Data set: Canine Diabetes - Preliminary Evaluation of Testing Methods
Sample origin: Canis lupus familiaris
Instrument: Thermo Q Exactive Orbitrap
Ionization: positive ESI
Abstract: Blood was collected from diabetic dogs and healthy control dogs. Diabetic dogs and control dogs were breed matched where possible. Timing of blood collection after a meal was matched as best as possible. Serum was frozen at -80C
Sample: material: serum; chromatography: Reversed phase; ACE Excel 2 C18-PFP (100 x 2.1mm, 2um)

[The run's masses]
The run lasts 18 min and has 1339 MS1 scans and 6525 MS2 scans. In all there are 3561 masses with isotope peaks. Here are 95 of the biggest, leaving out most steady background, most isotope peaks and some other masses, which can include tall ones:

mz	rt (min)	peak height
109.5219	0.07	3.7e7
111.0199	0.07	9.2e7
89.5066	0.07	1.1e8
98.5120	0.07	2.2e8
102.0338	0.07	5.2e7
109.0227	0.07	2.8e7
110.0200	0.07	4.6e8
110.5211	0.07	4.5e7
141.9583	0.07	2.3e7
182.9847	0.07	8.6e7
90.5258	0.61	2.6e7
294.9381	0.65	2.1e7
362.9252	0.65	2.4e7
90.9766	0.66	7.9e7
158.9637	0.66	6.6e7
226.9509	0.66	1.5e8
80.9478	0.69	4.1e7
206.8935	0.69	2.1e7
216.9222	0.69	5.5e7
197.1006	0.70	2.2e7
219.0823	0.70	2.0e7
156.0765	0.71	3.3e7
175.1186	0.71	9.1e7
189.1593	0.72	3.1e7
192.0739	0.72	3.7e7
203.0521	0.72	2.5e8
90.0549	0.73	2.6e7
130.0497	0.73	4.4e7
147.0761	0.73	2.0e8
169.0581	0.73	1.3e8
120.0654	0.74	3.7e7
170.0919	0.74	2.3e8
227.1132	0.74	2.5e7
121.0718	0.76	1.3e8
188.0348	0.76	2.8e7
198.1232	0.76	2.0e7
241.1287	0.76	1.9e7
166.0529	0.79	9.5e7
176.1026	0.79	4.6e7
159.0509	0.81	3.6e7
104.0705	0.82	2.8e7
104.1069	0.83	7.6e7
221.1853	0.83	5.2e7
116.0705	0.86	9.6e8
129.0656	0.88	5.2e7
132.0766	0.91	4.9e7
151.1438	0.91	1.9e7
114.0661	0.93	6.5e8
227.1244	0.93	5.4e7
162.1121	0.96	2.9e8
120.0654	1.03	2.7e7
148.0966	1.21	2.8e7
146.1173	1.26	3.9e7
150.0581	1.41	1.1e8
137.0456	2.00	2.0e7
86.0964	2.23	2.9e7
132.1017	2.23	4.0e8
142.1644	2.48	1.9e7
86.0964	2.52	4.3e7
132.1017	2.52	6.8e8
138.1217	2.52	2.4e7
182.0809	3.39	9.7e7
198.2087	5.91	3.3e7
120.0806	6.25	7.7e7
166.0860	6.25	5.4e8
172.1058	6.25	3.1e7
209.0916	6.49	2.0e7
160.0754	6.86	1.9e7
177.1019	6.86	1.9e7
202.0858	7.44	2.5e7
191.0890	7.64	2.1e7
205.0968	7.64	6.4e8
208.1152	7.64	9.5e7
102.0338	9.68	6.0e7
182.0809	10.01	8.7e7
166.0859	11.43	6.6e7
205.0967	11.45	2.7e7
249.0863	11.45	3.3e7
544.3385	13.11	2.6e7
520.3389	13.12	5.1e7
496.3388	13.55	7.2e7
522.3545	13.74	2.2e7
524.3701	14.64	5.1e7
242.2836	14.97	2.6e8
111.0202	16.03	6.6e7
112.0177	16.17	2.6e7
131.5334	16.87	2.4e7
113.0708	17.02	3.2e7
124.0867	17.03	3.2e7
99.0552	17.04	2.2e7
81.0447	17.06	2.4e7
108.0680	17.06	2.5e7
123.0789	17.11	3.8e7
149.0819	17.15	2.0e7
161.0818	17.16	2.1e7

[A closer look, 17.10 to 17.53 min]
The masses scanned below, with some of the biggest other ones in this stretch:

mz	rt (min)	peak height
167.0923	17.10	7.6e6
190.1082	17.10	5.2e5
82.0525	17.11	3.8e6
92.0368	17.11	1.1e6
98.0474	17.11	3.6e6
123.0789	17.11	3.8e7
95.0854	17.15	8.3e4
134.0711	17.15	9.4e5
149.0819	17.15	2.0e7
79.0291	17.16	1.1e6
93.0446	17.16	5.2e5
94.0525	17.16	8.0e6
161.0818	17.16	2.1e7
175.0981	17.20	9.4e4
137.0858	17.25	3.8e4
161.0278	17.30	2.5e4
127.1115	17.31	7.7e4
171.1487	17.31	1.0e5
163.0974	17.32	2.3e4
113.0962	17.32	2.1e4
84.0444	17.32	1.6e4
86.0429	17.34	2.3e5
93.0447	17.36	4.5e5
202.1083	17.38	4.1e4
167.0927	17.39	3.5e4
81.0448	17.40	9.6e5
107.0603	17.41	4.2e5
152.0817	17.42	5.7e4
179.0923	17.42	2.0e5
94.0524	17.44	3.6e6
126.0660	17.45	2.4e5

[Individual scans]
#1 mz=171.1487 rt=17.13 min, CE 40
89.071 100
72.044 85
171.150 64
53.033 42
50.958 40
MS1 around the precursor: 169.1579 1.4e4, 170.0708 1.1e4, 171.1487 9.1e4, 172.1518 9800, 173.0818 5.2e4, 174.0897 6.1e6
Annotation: Likely formula C9H18N2O ([M+H]+, ion C9H19N2O+). (p = 0.82). Likely class: Organic carbonic acids and derivatives.
Annotated peaks: 72.044 C3H6NO+ (C6H13N lost); 89.071 C3H9N2O+ (C6H10 lost); 171.150 C9H19N2O+ (precursor)
Chance of each structure for C9H18N2O [M+H]+: 3-Cyclohexyl-1,1-dimethylurea, CN(C)C(=O)NC1CCCCC1: 37%; something else: 63%

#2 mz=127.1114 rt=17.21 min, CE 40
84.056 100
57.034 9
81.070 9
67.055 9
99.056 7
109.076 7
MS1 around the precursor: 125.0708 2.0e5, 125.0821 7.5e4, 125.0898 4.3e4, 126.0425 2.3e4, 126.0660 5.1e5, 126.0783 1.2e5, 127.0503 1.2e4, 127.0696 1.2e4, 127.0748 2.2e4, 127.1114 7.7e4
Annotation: Likely formula C8H14O ([M+H]+, ion C8H15O+).

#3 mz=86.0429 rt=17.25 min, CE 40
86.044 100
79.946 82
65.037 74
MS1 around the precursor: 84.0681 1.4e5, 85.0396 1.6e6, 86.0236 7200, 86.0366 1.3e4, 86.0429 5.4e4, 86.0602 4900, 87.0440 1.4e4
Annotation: Tentative composition C3H5N2O+. What was isolated is the M+1 isotope of that ion.

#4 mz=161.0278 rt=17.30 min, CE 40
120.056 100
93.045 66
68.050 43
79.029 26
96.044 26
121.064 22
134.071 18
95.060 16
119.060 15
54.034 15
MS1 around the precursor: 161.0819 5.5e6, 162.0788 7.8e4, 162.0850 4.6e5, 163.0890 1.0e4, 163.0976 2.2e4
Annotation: Unassigned. The spectrum may be mixed.

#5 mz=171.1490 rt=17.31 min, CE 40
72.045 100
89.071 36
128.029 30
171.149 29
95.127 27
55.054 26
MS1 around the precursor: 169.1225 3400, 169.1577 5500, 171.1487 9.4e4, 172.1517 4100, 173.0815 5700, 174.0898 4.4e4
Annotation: Likely formula C9H18N2O ([M+H]+, ion C9H19N2O+). (p = 0.88).
Annotated peaks: 55.054 C4H7+ (C5H12N2O lost); 72.045 C3H6NO+ (C6H13N lost); 89.071 C3H9N2O+ (C6H10 lost); 171.149 C9H19N2O+ (precursor)
Chance of each structure for C9H18N2O [M+H]+: 3-Cyclohexyl-1,1-dimethylurea, CN(C)C(=O)NC1CCCCC1: 38%; N,N,4,4,6-pentamethyl-5,6-dihydro-1,3-oxazin-2-amine, CC1CC(C)(C)N=C(N(C)C)O1: 4%; something else: 58%

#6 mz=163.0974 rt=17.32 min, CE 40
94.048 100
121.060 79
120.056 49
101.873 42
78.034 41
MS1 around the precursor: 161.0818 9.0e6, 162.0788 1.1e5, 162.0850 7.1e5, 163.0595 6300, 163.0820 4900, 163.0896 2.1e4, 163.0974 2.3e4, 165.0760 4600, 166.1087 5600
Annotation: Tentative composition C8H11N4+. Some main peaks are unassigned, so the spectrum may be mixed. The spectrum may be mixed.

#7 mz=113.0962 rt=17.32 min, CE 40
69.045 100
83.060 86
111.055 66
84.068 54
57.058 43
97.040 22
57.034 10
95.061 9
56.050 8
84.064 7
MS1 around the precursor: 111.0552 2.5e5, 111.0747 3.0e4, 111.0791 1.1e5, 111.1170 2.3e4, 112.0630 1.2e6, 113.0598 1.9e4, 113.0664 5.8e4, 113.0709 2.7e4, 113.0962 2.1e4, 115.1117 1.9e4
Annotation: No annotation. The spectrum may be mixed.

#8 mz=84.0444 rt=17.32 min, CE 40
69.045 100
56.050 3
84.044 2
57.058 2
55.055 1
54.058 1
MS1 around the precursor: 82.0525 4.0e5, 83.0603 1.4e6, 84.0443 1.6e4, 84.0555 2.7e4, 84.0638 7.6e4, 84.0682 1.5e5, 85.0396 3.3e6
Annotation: The ion is C4H6NO+. Another ion of the same compound would help confirm this. Some main peaks are unassigned, so the spectrum may be mixed. The spectrum may be mixed.

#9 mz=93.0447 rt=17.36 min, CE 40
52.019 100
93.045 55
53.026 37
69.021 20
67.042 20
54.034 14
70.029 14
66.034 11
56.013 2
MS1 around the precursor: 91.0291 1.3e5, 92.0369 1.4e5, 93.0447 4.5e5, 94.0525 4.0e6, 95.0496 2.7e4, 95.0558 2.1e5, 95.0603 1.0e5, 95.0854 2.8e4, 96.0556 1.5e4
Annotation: The ion is C5H5N2+. (p = 0.98).
Annotated peaks: 52.019 C3H2N+ (C2H3N lost); 54.034 C3H4N+ (C2HN lost); 66.034 C4H4N+ (HCN lost); 93.045 C5H5N2+ (precursor)

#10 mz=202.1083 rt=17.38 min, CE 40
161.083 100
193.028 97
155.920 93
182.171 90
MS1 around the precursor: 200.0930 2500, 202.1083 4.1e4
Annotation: The ion is C10H12N5+. A better scan would help confirm this. Some main peaks are unassigned, so the spectrum may be mixed.

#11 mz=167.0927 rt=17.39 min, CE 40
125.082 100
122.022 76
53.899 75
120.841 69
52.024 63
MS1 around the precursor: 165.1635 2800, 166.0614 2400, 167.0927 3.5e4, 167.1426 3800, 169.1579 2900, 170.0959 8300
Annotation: Tentative composition C7H11N4O+. A better scan would help confirm this. Some main peaks are unassigned, so the spectrum may be mixed.

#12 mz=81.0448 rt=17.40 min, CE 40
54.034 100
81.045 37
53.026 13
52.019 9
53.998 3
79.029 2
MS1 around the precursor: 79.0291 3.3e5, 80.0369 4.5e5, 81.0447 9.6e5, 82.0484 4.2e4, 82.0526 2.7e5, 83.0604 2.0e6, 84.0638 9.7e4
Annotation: Likely formula C4H4N2 ([M+H]+, ion C4H5N2+). (p = 0.93).
Annotated peaks: 52.019 C3H2N+ (CH3N lost); 54.034 C3H4N+ (HCN lost); 81.045 C4H5N2+ (precursor)
Chance of each structure for C4H4N2 [M+H]+: Pyrazine, c1cnccn1: 27%; Pyrimidine, c1cncnc1: 8%; Pyridazine, c1ccnnc1: 7%; cyclobut-3-ene-1,2-diimine, N=c1ccc1=N: 5%; something else: 53%

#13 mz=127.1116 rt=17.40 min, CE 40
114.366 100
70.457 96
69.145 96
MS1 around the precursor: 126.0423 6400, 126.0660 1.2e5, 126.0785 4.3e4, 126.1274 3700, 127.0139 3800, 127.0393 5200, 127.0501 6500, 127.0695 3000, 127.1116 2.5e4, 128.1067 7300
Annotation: The ion is C8H15O+. A better scan would help confirm this. Some main peaks are unassigned, so the spectrum may be mixed.

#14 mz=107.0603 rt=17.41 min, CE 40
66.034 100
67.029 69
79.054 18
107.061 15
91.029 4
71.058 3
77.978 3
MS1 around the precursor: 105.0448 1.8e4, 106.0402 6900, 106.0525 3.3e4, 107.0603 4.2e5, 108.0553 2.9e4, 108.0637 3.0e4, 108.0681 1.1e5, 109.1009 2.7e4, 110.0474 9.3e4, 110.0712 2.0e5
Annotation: The ion is C6H7N2+. (p = 1.00).
Annotated peaks: 66.034 C4H4N+ (C2H3N lost); 67.029 C3H3N2+ (C3H4 lost); 107.061 C6H7N2+ (precursor)

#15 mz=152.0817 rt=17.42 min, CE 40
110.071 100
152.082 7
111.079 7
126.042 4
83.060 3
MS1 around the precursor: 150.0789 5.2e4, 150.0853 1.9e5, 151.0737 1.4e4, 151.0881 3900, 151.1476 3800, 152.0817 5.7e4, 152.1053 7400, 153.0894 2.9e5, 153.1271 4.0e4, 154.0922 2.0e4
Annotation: The ion is C7H10N3O+. (p = 1.00).
Annotated peaks: 110.071 C5H8N3+ (C2H2O lost); 152.082 C7H10N3O+ (precursor)

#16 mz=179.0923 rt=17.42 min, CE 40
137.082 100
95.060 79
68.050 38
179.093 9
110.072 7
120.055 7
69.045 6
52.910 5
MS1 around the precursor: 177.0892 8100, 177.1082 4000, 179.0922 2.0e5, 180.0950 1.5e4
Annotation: The ion is C8H11N4O+. (p = 1.00).
Annotated peaks: 68.050 C4H6N+ (C4H5N3O lost); 69.045 C3H5N2+ (C5H6N2O lost); 95.060 C5H7N2+ (C3H4N2O lost); 110.072 C5H8N3+ (C3H3NO lost); 120.055 C6H6N3+ (C2H5NO lost); 137.082 C6H9N4+ (C2H2O lost); 179.093 C8H11N4O+ (precursor)

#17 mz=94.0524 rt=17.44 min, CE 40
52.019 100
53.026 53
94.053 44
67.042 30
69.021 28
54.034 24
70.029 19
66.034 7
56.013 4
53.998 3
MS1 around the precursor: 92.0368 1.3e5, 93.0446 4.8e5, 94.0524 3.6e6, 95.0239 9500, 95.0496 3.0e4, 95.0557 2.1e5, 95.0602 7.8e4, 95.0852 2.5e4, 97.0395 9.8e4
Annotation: Losses from the precursor: HCN to 67.042.

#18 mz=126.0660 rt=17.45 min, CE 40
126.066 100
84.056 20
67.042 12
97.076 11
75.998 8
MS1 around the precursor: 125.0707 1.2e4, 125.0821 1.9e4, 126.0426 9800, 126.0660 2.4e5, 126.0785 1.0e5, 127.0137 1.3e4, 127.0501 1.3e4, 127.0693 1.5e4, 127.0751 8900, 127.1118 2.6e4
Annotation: Likely formula C5H7N3O ([M+H]+, ion C5H8N3O+). (p = 0.89).
Annotated peaks: 84.056 C3H6N3+ (C2H2O lost); 126.066 C5H8N3O+ (precursor)

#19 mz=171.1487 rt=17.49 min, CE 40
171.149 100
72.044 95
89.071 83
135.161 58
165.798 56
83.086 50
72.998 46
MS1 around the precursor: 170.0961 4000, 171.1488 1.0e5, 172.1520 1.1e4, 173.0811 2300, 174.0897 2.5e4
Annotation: Likely formula C9H18N2O ([M+H]+, ion C9H19N2O+). (p = 0.91).
Annotated peaks: 72.044 C3H6NO+ (C6H13N lost); 83.086 C6H11+ (C3H8N2O lost); 89.071 C3H9N2O+ (C6H10 lost); 171.149 C9H19N2O+ (precursor)
Chance of each structure for C9H18N2O [M+H]+: 3-Cyclohexyl-1,1-dimethylurea, CN(C)C(=O)NC1CCCCC1: 17%; something else: 83%

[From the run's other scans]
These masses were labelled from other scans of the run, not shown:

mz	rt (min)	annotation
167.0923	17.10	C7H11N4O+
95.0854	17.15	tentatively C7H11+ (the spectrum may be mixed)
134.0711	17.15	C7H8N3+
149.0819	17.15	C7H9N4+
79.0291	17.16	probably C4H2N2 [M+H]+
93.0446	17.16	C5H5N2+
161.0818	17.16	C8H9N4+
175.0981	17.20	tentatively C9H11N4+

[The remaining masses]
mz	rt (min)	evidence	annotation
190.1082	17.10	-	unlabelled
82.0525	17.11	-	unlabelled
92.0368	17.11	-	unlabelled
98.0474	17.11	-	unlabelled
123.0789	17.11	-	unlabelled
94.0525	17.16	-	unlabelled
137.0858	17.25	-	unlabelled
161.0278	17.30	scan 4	unlabelled
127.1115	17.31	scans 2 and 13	probably C8H14O [M+H]+
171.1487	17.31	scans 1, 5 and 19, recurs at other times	probably C9H18N2O [M+H]+ (perhaps background, or a peak's tail)
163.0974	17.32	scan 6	tentatively C8H11N4+ (the spectrum may be mixed)
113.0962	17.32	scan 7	unlabelled
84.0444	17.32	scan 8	probably C4H6NO+ (the spectrum may be mixed)
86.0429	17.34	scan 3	perhaps an isotope peak of C3H5N2O+
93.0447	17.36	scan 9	C5H5N2+
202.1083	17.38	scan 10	probably C10H12N5+ (the spectrum may be mixed)
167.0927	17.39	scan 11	tentatively C7H11N4O+ (the spectrum may be mixed)
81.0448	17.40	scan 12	probably C4H4N2 [M+H]+
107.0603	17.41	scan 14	C6H7N2+
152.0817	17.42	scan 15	C7H10N3O+
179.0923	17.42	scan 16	C8H11N4O+
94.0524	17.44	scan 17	unlabelled
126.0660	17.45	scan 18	probably C5H7N3O [M+H]+